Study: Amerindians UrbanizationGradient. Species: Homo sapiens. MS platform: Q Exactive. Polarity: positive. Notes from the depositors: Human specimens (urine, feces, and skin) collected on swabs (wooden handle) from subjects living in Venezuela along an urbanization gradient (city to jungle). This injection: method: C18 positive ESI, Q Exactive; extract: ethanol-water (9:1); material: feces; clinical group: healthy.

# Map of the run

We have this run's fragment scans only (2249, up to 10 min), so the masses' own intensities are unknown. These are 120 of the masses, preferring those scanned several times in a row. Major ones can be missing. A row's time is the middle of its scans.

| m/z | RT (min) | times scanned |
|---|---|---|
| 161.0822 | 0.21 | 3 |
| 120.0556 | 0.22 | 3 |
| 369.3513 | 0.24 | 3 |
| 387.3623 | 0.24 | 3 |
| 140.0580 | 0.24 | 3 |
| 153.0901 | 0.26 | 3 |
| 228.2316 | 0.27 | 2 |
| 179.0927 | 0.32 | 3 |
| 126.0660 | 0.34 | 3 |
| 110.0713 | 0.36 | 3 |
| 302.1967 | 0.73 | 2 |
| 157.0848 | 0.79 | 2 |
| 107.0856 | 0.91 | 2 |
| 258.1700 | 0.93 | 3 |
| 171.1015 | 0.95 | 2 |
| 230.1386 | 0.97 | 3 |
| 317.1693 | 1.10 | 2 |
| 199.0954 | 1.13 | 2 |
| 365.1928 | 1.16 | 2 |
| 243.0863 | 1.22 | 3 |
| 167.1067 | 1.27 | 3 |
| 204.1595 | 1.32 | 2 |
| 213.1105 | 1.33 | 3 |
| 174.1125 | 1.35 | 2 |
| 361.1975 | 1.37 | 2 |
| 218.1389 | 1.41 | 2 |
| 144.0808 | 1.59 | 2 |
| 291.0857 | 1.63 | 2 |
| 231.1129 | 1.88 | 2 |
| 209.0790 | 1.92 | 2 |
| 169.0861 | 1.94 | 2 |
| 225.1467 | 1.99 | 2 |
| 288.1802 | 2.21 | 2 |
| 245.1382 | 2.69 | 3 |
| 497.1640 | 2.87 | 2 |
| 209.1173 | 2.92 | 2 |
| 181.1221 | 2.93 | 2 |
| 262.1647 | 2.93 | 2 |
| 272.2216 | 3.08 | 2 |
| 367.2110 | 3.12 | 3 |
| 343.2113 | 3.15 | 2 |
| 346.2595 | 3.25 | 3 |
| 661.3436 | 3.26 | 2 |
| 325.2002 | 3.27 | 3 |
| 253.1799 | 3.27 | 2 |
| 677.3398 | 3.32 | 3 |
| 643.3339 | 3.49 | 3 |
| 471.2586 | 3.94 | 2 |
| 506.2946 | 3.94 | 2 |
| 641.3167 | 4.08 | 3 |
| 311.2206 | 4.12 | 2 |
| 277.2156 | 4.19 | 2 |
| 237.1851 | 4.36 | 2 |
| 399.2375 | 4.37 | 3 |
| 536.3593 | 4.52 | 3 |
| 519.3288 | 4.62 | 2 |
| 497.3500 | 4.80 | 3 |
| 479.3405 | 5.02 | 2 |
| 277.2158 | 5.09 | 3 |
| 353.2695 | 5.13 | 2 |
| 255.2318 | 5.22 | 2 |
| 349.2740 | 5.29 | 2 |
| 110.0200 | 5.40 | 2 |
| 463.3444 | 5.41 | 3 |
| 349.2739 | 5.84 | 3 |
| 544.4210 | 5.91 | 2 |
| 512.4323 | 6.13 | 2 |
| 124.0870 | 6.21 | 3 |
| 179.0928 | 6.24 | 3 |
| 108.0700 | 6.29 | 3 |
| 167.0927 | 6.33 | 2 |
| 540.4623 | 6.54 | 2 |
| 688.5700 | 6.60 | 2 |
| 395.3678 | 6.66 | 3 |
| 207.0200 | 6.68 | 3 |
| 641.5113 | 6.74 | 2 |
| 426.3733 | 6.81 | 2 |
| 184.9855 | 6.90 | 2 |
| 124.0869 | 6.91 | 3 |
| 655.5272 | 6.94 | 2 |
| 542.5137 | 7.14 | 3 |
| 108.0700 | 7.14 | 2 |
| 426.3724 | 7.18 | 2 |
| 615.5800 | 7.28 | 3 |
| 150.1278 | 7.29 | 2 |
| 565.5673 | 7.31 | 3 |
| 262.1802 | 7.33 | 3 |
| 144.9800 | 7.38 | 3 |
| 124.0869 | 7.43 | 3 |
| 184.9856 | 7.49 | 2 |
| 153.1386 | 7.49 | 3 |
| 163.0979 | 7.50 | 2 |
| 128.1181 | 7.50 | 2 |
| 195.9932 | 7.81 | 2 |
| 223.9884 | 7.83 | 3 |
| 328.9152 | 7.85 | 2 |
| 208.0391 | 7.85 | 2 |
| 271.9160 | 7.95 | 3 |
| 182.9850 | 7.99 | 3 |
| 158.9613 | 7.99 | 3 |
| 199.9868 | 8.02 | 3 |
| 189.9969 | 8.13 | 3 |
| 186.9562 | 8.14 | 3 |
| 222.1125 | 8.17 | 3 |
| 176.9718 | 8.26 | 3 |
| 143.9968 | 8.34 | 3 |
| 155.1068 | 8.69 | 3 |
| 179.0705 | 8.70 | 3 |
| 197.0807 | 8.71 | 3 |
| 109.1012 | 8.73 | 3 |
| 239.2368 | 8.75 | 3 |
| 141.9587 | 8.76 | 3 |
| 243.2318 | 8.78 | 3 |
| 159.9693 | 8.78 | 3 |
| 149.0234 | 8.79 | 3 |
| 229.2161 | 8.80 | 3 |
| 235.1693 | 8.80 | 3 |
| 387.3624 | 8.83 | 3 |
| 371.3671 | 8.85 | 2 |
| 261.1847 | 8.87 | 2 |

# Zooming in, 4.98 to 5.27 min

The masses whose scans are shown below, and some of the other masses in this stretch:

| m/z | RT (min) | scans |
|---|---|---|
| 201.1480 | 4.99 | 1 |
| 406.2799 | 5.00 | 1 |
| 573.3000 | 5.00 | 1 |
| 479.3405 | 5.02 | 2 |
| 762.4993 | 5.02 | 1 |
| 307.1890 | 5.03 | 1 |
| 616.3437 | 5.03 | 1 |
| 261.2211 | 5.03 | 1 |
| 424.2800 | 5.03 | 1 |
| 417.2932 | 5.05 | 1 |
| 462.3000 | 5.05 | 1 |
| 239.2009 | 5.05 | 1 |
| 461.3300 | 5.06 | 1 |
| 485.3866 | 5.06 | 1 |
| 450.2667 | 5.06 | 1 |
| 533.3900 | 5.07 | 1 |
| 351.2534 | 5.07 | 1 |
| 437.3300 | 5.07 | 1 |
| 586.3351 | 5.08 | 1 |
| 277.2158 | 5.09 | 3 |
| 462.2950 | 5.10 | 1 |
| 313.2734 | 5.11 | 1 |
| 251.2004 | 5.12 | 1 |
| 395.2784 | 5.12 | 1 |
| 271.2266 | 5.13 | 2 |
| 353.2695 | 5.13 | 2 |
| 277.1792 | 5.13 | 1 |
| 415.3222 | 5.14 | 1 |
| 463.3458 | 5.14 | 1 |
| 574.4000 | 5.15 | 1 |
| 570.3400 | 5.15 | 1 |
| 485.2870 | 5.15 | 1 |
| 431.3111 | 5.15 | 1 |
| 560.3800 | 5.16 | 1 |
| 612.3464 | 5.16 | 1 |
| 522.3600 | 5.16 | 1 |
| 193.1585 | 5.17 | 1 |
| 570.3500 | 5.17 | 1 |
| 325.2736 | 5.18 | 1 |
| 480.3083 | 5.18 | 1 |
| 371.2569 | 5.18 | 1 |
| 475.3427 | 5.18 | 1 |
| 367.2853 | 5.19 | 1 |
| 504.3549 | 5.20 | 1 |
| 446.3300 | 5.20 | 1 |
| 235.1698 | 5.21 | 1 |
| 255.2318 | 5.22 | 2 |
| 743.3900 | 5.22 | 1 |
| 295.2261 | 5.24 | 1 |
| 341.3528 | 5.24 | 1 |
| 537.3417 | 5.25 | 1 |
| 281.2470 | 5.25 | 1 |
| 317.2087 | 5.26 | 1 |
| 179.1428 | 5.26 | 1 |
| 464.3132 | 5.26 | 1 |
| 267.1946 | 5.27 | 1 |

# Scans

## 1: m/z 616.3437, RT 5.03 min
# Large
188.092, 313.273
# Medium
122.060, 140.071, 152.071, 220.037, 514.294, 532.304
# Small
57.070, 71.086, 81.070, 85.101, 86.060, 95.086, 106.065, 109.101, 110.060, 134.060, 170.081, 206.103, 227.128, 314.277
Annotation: C27H55NO12P+; most likely C27H54NO12P as [M+H]+. No structure assigned. Likely class: Glycerophospholipids.
Ranked candidates for C27H54NO12P [M+H]+:
- 0.24 CCCCCCCCCCCCCCCC(=O)OCC(O)COP(=O)(O)OCCNCC1(O)OCC(O)C(O)C1O
- 0.09 CCCCCCCCCCCCCCCC(=O)OC(CO)COP(=O)(O)OCCNCC1(O)OCC(O)C(O)C1O
- 0.67 not listed
Peak formulas, by exact mass:
- 532.304 C26H47NO8P+
- 514.294 C26H45NO7P+
- 313.273 C19H37O3+
- 220.037 C7H11NO5P+
- 206.103 C8H16NO5+
- 188.092 C8H14NO4+
- 170.081 C8H12NO3+
- 152.071 C8H10NO2+
- 140.071 C7H10NO2+
- 134.060 C8H8NO+
- 122.060 C7H8NO+
- 109.101 C8H13+
- 106.065 C7H8N+
- 95.086 C7H11+
- 86.060 C4H8NO+
- 85.101 C6H13+
- 81.070 C6H9+
- 71.086 C5H11+
- 57.070 C4H9+

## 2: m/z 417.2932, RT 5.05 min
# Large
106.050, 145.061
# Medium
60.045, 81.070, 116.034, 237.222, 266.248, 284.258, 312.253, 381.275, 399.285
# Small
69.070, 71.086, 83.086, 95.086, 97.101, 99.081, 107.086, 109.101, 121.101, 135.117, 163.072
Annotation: Small ions: 145.061 C5H9N2O3+, 135.117 C10H15+, 116.034 C4H6NO3+, 109.101 C8H13+, 107.086 C8H11+, 106.050 C3H8NO3+, 99.081 C6H11O+, 97.101 C7H13+, 95.086 C7H11+, 83.086 C6H11+, 81.070 C6H9+, 71.086 C5H11+, 69.070 C5H9+, 60.045 C2H6NO+. Ranked ion formulas (unconfirmed): C17H37N8O4+ 0.42.

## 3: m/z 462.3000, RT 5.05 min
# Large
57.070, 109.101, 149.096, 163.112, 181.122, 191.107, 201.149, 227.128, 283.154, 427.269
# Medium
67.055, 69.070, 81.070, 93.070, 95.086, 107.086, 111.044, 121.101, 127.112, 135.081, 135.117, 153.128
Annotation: Small ions: 163.112 C11H15O+, 149.096 C10H13O+, 135.117 C10H15+, 127.112 C8H15O+, 109.101 C8H13+, 107.086 C8H11+, 95.086 C7H11+, 93.070 C7H9+, 81.070 C6H9+, 69.070 C5H9+, 67.055 C5H7+, 57.070 C4H9+.

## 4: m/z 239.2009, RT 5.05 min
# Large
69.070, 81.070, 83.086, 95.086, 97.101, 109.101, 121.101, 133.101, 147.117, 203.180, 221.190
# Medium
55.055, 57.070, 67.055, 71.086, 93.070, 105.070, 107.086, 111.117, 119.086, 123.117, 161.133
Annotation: Level 3: related to the [M+H-H2O]+ ion of 16-hydroxypalmitic acid, O=C(O)CCCCCCCCCCCCCCCO, with -CH4 (-16.0313 Da). That gives C15H27O2+. The scaffold is a hypothesis.
Peak formulas, by exact mass:
- 221.190 C15H25O+ loss of H2O
- 203.180 C15H23+ loss of 2 H2O
- 161.133 C12H17+
- 123.117 C9H15+
- 119.086 C9H11+
- 111.117 C8H15+
- 109.101 C8H13+
- 107.086 C8H11+
- 105.070 C8H9+
- 97.101 C7H13+
- 95.086 C7H11+
- 93.070 C7H9+
- 83.086 C6H11+
- 81.070 C6H9+
- 71.086 C5H11+
- 69.070 C5H9+
- 67.055 C5H7+
- 57.070 C4H9+
- 55.055 C4H7+

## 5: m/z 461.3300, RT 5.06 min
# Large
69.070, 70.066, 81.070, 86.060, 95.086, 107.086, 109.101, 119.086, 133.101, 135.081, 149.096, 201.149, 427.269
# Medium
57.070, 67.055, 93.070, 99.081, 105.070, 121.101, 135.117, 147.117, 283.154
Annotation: Small ions: 149.096 C10H13O+, 147.117 C11H15+, 135.117 C10H15+, 135.081 C9H11O+, 119.086 C9H11+, 109.101 C8H13+, 107.086 C8H11+, 105.070 C8H9+, 99.081 C6H11O+, 95.086 C7H11+, 93.070 C7H9+, 86.060 C4H8NO+, 81.070 C6H9+, 70.066 C4H8N+, 69.070 C5H9+, 67.055 C5H7+, 57.070 C4H9+. Often a marker: 70.066 (proline immonium); isomers are possible.

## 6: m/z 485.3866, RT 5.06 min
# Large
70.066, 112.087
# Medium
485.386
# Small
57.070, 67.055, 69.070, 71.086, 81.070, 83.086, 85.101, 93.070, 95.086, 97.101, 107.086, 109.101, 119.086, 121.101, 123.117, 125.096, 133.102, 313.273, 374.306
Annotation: Best ion formula, uncertain: C24H54NO8+. The selected precursor is its M+1 isotope peak.

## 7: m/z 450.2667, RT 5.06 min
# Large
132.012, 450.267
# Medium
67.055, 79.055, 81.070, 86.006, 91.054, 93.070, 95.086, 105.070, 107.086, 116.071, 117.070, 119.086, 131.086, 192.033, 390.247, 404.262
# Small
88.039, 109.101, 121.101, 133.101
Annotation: The ion is best explained as C25H40NO4S+.
Peak formulas, by exact mass:
- 450.267 precursor
- 404.262 C24H38NO2S+ loss of CH2O2
- 390.247 C23H36NO2S+ loss of C2H4O2
- 192.033 C6H10NO4S+
- 132.012 C4H6NO2S+
- 131.086 C10H11+
- 119.086 C9H11+
- 117.070 C9H9+
- 116.071 C5H10NO2+
- 109.101 C8H13+
- 107.086 C8H11+
- 105.070 C8H9+
- 95.086 C7H11+
- 93.070 C7H9+
- 91.054 C7H7+
- 88.039 C3H6NO2+
- 86.006 C3H4NS+
- 81.070 C6H9+
- 79.055 C6H7+
- 67.055 C5H7+

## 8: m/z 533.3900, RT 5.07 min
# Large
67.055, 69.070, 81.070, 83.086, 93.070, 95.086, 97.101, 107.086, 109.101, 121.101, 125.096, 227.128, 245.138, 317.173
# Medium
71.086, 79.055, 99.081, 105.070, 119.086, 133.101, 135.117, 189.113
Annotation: Small ions: 135.117 C10H15+, 125.096 C8H13O+, 119.086 C9H11+, 109.101 C8H13+, 107.086 C8H11+, 105.070 C8H9+, 99.081 C6H11O+, 97.101 C7H13+, 95.086 C7H11+, 93.070 C7H9+, 83.086 C6H11+, 81.070 C6H9+, 79.055 C6H7+, 71.086 C5H11+, 69.070 C5H9+, 67.055 C5H7+.

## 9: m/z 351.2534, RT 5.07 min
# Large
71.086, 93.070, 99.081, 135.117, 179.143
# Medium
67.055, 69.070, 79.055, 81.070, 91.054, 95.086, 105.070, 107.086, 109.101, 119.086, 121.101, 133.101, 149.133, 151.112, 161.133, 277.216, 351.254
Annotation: Composition C21H35O4+; not identified further.
Peak formulas, by exact mass:
- 351.254 precursor
- 277.216 C18H29O2+ loss of C3H6O2
- 179.143 C12H19O+
- 161.133 C12H17+
- 151.112 C10H15O+
- 149.133 C11H17+
- 135.117 C10H15+
- 119.086 C9H11+
- 109.101 C8H13+
- 107.086 C8H11+
- 105.070 C8H9+
- 99.081 C6H11O+
- 95.086 C7H11+
- 93.070 C7H9+
- 91.054 C7H7+
- 81.070 C6H9+
- 79.055 C6H7+
- 71.086 C5H11+
- 69.070 C5H9+
- 67.055 C5H7+

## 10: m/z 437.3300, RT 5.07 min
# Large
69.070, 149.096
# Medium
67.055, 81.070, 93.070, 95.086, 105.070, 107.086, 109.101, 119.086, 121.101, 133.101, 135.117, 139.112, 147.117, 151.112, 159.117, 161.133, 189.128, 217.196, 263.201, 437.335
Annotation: Small ions: 161.133 C12H17+, 159.117 C12H15+, 151.112 C10H15O+, 149.096 C10H13O+, 147.117 C11H15+, 135.117 C10H15+, 119.086 C9H11+, 109.101 C8H13+, 107.086 C8H11+, 105.070 C8H9+, 95.086 C7H11+, 93.070 C7H9+, 81.070 C6H9+, 69.070 C5H9+, 67.055 C5H7+. Ranked ion formulas (unconfirmed): C23H49O5S+ 0.08.

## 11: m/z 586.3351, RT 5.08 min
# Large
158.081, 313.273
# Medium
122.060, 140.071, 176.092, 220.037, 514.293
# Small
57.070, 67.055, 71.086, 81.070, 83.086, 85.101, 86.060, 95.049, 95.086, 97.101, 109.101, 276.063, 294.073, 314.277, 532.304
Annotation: C26H53NO11P+; most likely C26H52NO11P as [M+H]+. No structure assigned.
Peak formulas, by exact mass:
- 532.304 C26H47NO8P+ loss of 3 H2O
- 514.293 C26H45NO7P+
- 313.273 C19H37O3+
- 276.063 C10H15NO6P+
- 220.037 C7H11NO5P+
- 176.092 C7H14NO4+
- 158.081 C7H12NO3+
- 140.071 C7H10NO2+
- 122.060 C7H8NO+
- 109.101 C8H13+
- 95.086 C7H11+
- 86.060 C4H8NO+
- 85.101 C6H13+
- 83.086 C6H11+
- 81.070 C6H9+
- 71.086 C5H11+
- 57.070 C4H9+

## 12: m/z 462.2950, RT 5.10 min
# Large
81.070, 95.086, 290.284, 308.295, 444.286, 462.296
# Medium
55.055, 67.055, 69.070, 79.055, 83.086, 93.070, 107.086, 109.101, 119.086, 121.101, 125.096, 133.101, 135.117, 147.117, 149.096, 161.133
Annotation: Probably LPE O-18:3, C23H44NO6P, as [M+H]+.
Peak formulas, by exact mass:
- 462.296 precursor
- 444.286 C23H43NO5P+ loss of H2O
- 308.295 C20H38NO+
- 290.284 C20H36N+
- 161.133 C12H17+
- 149.096 C10H13O+
- 147.117 C11H15+
- 135.117 C10H15+
- 125.096 C8H13O+
- 119.086 C9H11+
- 109.101 C8H13+
- 107.086 C8H11+
- 95.086 C7H11+
- 93.070 C7H9+
- 83.086 C6H11+
- 81.070 C6H9+
- 79.055 C6H7+
- 69.070 C5H9+
- 67.055 C5H7+
- 55.055 C4H7+

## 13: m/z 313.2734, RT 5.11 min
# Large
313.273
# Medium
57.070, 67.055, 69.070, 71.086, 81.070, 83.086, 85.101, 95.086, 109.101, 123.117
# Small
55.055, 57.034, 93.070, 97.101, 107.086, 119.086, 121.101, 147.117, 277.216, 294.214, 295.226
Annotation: Composition C19H37O3+; not identified further.
Peak formulas, by exact mass:
- 313.273 precursor
- 147.117 C11H15+
- 123.117 C9H15+
- 119.086 C9H11+
- 109.101 C8H13+
- 107.086 C8H11+
- 97.101 C7H13+
- 95.086 C7H11+
- 93.070 C7H9+
- 85.101 C6H13+
- 83.086 C6H11+
- 81.070 C6H9+
- 71.086 C5H11+
- 69.070 C5H9+
- 67.055 C5H7+
- 57.070 C4H9+
- 57.034 C3H5O+
- 55.055 C4H7+

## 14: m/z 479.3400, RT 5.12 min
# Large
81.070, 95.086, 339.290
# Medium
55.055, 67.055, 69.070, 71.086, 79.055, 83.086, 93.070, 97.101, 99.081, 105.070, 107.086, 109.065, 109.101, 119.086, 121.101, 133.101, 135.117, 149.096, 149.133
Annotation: Composition C28H47O6+; not identified further.
Peak formulas, by exact mass:
- 339.290 C21H39O3+
- 149.133 C11H17+
- 149.096 C10H13O+
- 135.117 C10H15+
- 119.086 C9H11+
- 109.101 C8H13+
- 109.065 C7H9O+
- 107.086 C8H11+
- 105.070 C8H9+
- 99.081 C6H11O+
- 97.101 C7H13+
- 95.086 C7H11+
- 93.070 C7H9+
- 83.086 C6H11+
- 81.070 C6H9+
- 79.055 C6H7+
- 71.086 C5H11+
- 69.070 C5H9+
- 67.055 C5H7+
- 55.055 C4H7+

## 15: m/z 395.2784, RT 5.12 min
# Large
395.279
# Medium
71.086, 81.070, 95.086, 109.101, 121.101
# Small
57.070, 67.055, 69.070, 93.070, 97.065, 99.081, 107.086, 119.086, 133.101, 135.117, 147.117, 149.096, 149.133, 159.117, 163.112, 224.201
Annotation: Best ion formula, uncertain: C23H39O5+.
Peak formulas, by exact mass:
- 395.279 precursor
- 163.112 C11H15O+
- 159.117 C12H15+
- 149.133 C11H17+
- 149.096 C10H13O+
- 147.117 C11H15+
- 135.117 C10H15+
- 119.086 C9H11+
- 109.101 C8H13+
- 107.086 C8H11+
- 99.081 C6H11O+
- 97.065 C6H9O+
- 95.086 C7H11+
- 93.070 C7H9+
- 81.070 C6H9+
- 71.086 C5H11+
- 69.070 C5H9+
- 67.055 C5H7+
- 57.070 C4H9+

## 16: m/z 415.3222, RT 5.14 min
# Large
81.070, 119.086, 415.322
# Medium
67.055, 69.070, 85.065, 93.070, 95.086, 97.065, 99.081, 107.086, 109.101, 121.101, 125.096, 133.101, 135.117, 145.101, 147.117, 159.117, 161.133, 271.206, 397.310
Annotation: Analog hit: cholestan-6-oxo-3,5-diol (LMST01010126) | CC(C)CCCC(C)C1CCC2C3CC(=O)C4(O)CC(O)CCC4(C)C3CCC12C | [M+H-H2O]+ | delta +13.9793 | +O -H2. Ion formula C27H43O3+. Treat the relationship as a lead only.
Peak formulas, by exact mass:
- 415.322 precursor
- 397.310 C27H41O2+ loss of H2O
- 161.133 C12H17+
- 159.117 C12H15+
- 147.117 C11H15+
- 145.101 C11H13+
- 135.117 C10H15+
- 125.096 C8H13O+
- 119.086 C9H11+
- 109.101 C8H13+
- 107.086 C8H11+
- 97.065 C6H9O+
- 95.086 C7H11+
- 93.070 C7H9+
- 85.065 C5H9O+
- 81.070 C6H9+
- 69.070 C5H9+
- 67.055 C5H7+

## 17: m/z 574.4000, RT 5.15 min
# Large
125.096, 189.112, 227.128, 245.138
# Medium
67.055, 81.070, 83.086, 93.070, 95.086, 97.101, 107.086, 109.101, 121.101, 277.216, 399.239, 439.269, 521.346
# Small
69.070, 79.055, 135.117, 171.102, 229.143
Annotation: Small ions: 135.117 C10H15+, 109.101 C8H13+, 107.086 C8H11+, 97.101 C7H13+, 95.086 C7H11+, 93.070 C7H9+, 83.086 C6H11+, 81.070 C6H9+, 79.055 C6H7+, 69.070 C5H9+, 67.055 C5H7+.

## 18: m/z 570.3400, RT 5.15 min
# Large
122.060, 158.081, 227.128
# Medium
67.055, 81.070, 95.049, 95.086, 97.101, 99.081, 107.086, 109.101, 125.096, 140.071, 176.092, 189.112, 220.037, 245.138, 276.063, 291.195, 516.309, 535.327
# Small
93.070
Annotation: Precursor loses 3 H2O to 516.309. Small ions: 158.081 C7H12NO3+, 109.101 C8H13+, 107.086 C8H11+, 99.081 C6H11O+, 97.101 C7H13+, 95.086 C7H11+, 95.049 C6H7O+, 93.070 C7H9+, 81.070 C6H9+, 67.055 C5H7+. Ranked ion formulas (unconfirmed): C26H53NO10P+ 0.34.

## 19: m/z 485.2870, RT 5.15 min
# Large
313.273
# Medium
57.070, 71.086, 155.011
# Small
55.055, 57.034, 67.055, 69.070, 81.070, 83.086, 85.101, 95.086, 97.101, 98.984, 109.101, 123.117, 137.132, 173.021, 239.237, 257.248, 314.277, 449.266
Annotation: [M+H]+ of C22H45O9P. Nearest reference: LPG 16:0; the fit is partial.
Peak formulas, by exact mass:
- 449.266 C22H42O7P+ loss of 2 H2O
- 313.273 C19H37O3+
- 257.248 C16H33O2+
- 239.237 C16H31O+
- 173.021 C3H10O6P+
- 155.011 C3H8O5P+
- 109.101 C8H13+

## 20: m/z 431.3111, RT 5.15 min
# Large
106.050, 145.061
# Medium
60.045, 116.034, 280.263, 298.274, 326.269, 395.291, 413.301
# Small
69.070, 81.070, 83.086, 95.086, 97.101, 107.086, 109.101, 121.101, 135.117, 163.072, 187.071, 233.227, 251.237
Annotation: C22H43N2O6+; most likely C22H42N2O6 as [M+H]+. No structure assigned.
Peak formulas, by exact mass:
- 413.301 C22H41N2O5+ loss of H2O
- 395.291 C22H39N2O4+ loss of 2 H2O
- 326.269 C19H36NO3+
- 298.274 C18H36NO2+
- 280.263 C18H34NO+
- 251.237 C17H31O+
- 233.227 C17H29+
- 187.071 C7H11N2O4+
- 163.072 C5H11N2O4+
- 145.061 C5H9N2O3+
- 135.117 C10H15+
- 116.034 C4H6NO3+
- 109.101 C8H13+
- 106.050 C3H8NO3+
- 97.101 C7H13+
- 95.086 C7H11+
- 83.086 C6H11+
- 81.070 C6H9+
- 69.070 C5H9+
- 60.045 C2H6NO+

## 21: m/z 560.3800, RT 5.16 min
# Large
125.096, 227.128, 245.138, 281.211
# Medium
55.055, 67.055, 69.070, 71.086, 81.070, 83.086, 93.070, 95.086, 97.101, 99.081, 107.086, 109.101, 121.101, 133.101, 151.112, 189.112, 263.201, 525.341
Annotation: Ranked ion formulas (unconfirmed): C29H54NO9+ 0.76. If C29H54NO9+: fragment formulas: 525.341 C29H49O8+, 281.211 C17H29O3+, 263.201 C17H27O2+, 245.138 C12H21O5+, 227.128 C12H19O4+, 189.112 C9H17O4+, 151.112 C10H15O+, 125.096 C8H13O+, 109.101 C8H13+, 107.086 C8H11+, 99.081 C6H11O+, 97.101 C7H13+, 95.086 C7H11+, 93.070 C7H9+, 83.086 C6H11+, 81.070 C6H9+, 71.086 C5H11+, 69.070 C5H9+, 67.055 C5H7+, 55.055 C4H7+.

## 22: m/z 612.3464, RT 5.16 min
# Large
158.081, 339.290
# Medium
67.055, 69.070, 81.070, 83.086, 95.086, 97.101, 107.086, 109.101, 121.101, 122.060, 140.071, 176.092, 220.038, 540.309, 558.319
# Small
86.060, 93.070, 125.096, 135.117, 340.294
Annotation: Small ions: 158.081 C7H12NO3+, 140.071 C7H10NO2+, 135.117 C10H15+, 122.060 C7H8NO+, 109.101 C8H13+, 107.086 C8H11+, 97.101 C7H13+, 95.086 C7H11+, 93.070 C7H9+, 86.060 C4H8NO+, 83.086 C6H11+, 81.070 C6H9+, 69.070 C5H9+, 67.055 C5H7+.

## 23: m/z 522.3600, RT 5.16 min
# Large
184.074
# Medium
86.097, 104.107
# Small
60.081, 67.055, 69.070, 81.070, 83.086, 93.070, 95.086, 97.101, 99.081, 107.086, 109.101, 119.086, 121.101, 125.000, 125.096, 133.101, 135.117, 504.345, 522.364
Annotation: Small ions: 104.107 C5H14NO+, 86.097 C5H12N+. Often a marker: 104.107 (choline); isomers are possible. Ranked ion formulas (unconfirmed): C33H48NO4+ 0.18.

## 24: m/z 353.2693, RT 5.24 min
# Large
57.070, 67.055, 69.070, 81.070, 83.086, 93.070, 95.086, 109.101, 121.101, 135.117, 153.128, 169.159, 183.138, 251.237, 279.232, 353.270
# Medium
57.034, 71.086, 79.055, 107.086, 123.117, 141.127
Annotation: Tentatively the lipid MG 18:2;O (C21H38O5, [M+H-H2O]+).
Peak formulas, by exact mass:
- 353.270 precursor
- 279.232 C18H31O2+ loss of C3H6O2
- 251.237 C17H31O+
- 183.138 C11H19O2+
- 169.159 C11H21O+
- 153.128 C10H17O+
- 141.127 C9H17O+
- 135.117 C10H15+
- 123.117 C9H15+
- 109.101 C8H13+
- 107.086 C8H11+
- 95.086 C7H11+
- 93.070 C7H9+
- 83.086 C6H11+
- 81.070 C6H9+
- 79.055 C6H7+
- 71.086 C5H11+
- 69.070 C5H9+
- 67.055 C5H7+
- 57.070 C4H9+
- 57.034 C3H5O+

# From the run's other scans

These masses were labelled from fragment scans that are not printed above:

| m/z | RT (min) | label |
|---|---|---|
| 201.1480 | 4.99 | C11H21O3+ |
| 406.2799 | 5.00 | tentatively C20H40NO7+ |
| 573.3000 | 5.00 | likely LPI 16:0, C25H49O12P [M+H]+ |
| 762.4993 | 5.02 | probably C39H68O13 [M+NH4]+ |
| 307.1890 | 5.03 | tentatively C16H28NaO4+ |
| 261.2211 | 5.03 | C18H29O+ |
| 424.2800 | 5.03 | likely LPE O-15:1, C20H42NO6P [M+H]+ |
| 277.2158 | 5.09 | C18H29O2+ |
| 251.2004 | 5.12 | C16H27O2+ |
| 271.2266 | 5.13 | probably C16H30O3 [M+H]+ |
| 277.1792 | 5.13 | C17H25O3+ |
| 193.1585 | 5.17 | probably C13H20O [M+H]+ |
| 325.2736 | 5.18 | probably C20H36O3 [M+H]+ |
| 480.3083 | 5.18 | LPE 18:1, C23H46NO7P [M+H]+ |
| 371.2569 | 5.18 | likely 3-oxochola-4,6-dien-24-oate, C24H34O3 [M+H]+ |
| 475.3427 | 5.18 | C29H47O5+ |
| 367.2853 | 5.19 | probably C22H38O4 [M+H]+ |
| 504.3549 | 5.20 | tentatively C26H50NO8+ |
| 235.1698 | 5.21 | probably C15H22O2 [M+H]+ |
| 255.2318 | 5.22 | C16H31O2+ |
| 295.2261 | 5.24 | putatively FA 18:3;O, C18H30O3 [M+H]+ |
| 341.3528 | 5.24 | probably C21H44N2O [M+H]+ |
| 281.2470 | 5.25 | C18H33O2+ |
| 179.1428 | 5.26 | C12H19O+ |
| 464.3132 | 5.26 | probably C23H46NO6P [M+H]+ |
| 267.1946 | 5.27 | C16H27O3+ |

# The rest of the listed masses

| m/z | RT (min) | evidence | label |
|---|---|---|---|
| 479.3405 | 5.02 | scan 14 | C28H47O6+ |
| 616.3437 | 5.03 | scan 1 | probably C27H54NO12P [M+H]+ |
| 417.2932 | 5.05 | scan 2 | unknown |
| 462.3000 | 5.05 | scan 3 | unknown |
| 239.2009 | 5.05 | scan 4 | C15H27O2+ |
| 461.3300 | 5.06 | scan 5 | unknown |
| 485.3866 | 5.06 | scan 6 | perhaps an isotope peak of C24H54NO8+ |
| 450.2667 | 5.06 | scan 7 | C25H40NO4S+ |
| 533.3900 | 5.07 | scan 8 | unknown |
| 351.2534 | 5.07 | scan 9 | C21H35O4+ |
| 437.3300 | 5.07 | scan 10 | unknown |
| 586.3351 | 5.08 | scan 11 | probably C26H52NO11P [M+H]+ |
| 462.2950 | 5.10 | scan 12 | likely LPE O-18:3, C23H44NO6P [M+H]+ |
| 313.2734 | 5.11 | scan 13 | C19H37O3+ |
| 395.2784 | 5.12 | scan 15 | tentatively C23H39O5+ |
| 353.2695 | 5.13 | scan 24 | tentatively MG 18:2;O, C21H38O5 [M+H-H2O]+ |
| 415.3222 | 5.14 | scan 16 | C27H43O3+ |
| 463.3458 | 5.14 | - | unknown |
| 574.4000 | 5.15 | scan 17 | unknown |
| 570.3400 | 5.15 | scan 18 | unknown |
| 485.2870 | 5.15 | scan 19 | tentatively LPG 16:0 or an isomer, C22H45O9P [M+H]+ |
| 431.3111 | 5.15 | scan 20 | probably C22H42N2O6 [M+H]+ |
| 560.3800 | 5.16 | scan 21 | unknown |
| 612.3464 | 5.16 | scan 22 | unknown |
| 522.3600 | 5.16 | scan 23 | unknown |
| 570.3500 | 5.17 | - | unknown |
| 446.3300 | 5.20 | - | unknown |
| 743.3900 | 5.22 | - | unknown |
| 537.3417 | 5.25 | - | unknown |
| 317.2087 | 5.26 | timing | probably [M+Na]+ of the molecule that gives 295.2261 (putatively FA 18:3;O) |

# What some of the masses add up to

- At 5.24 min, 2 masses probably come from one molecule, putatively FA 18:3;O (C18H30O3): 295.2261 [M+H]+ and 317.2087 [M+Na]+.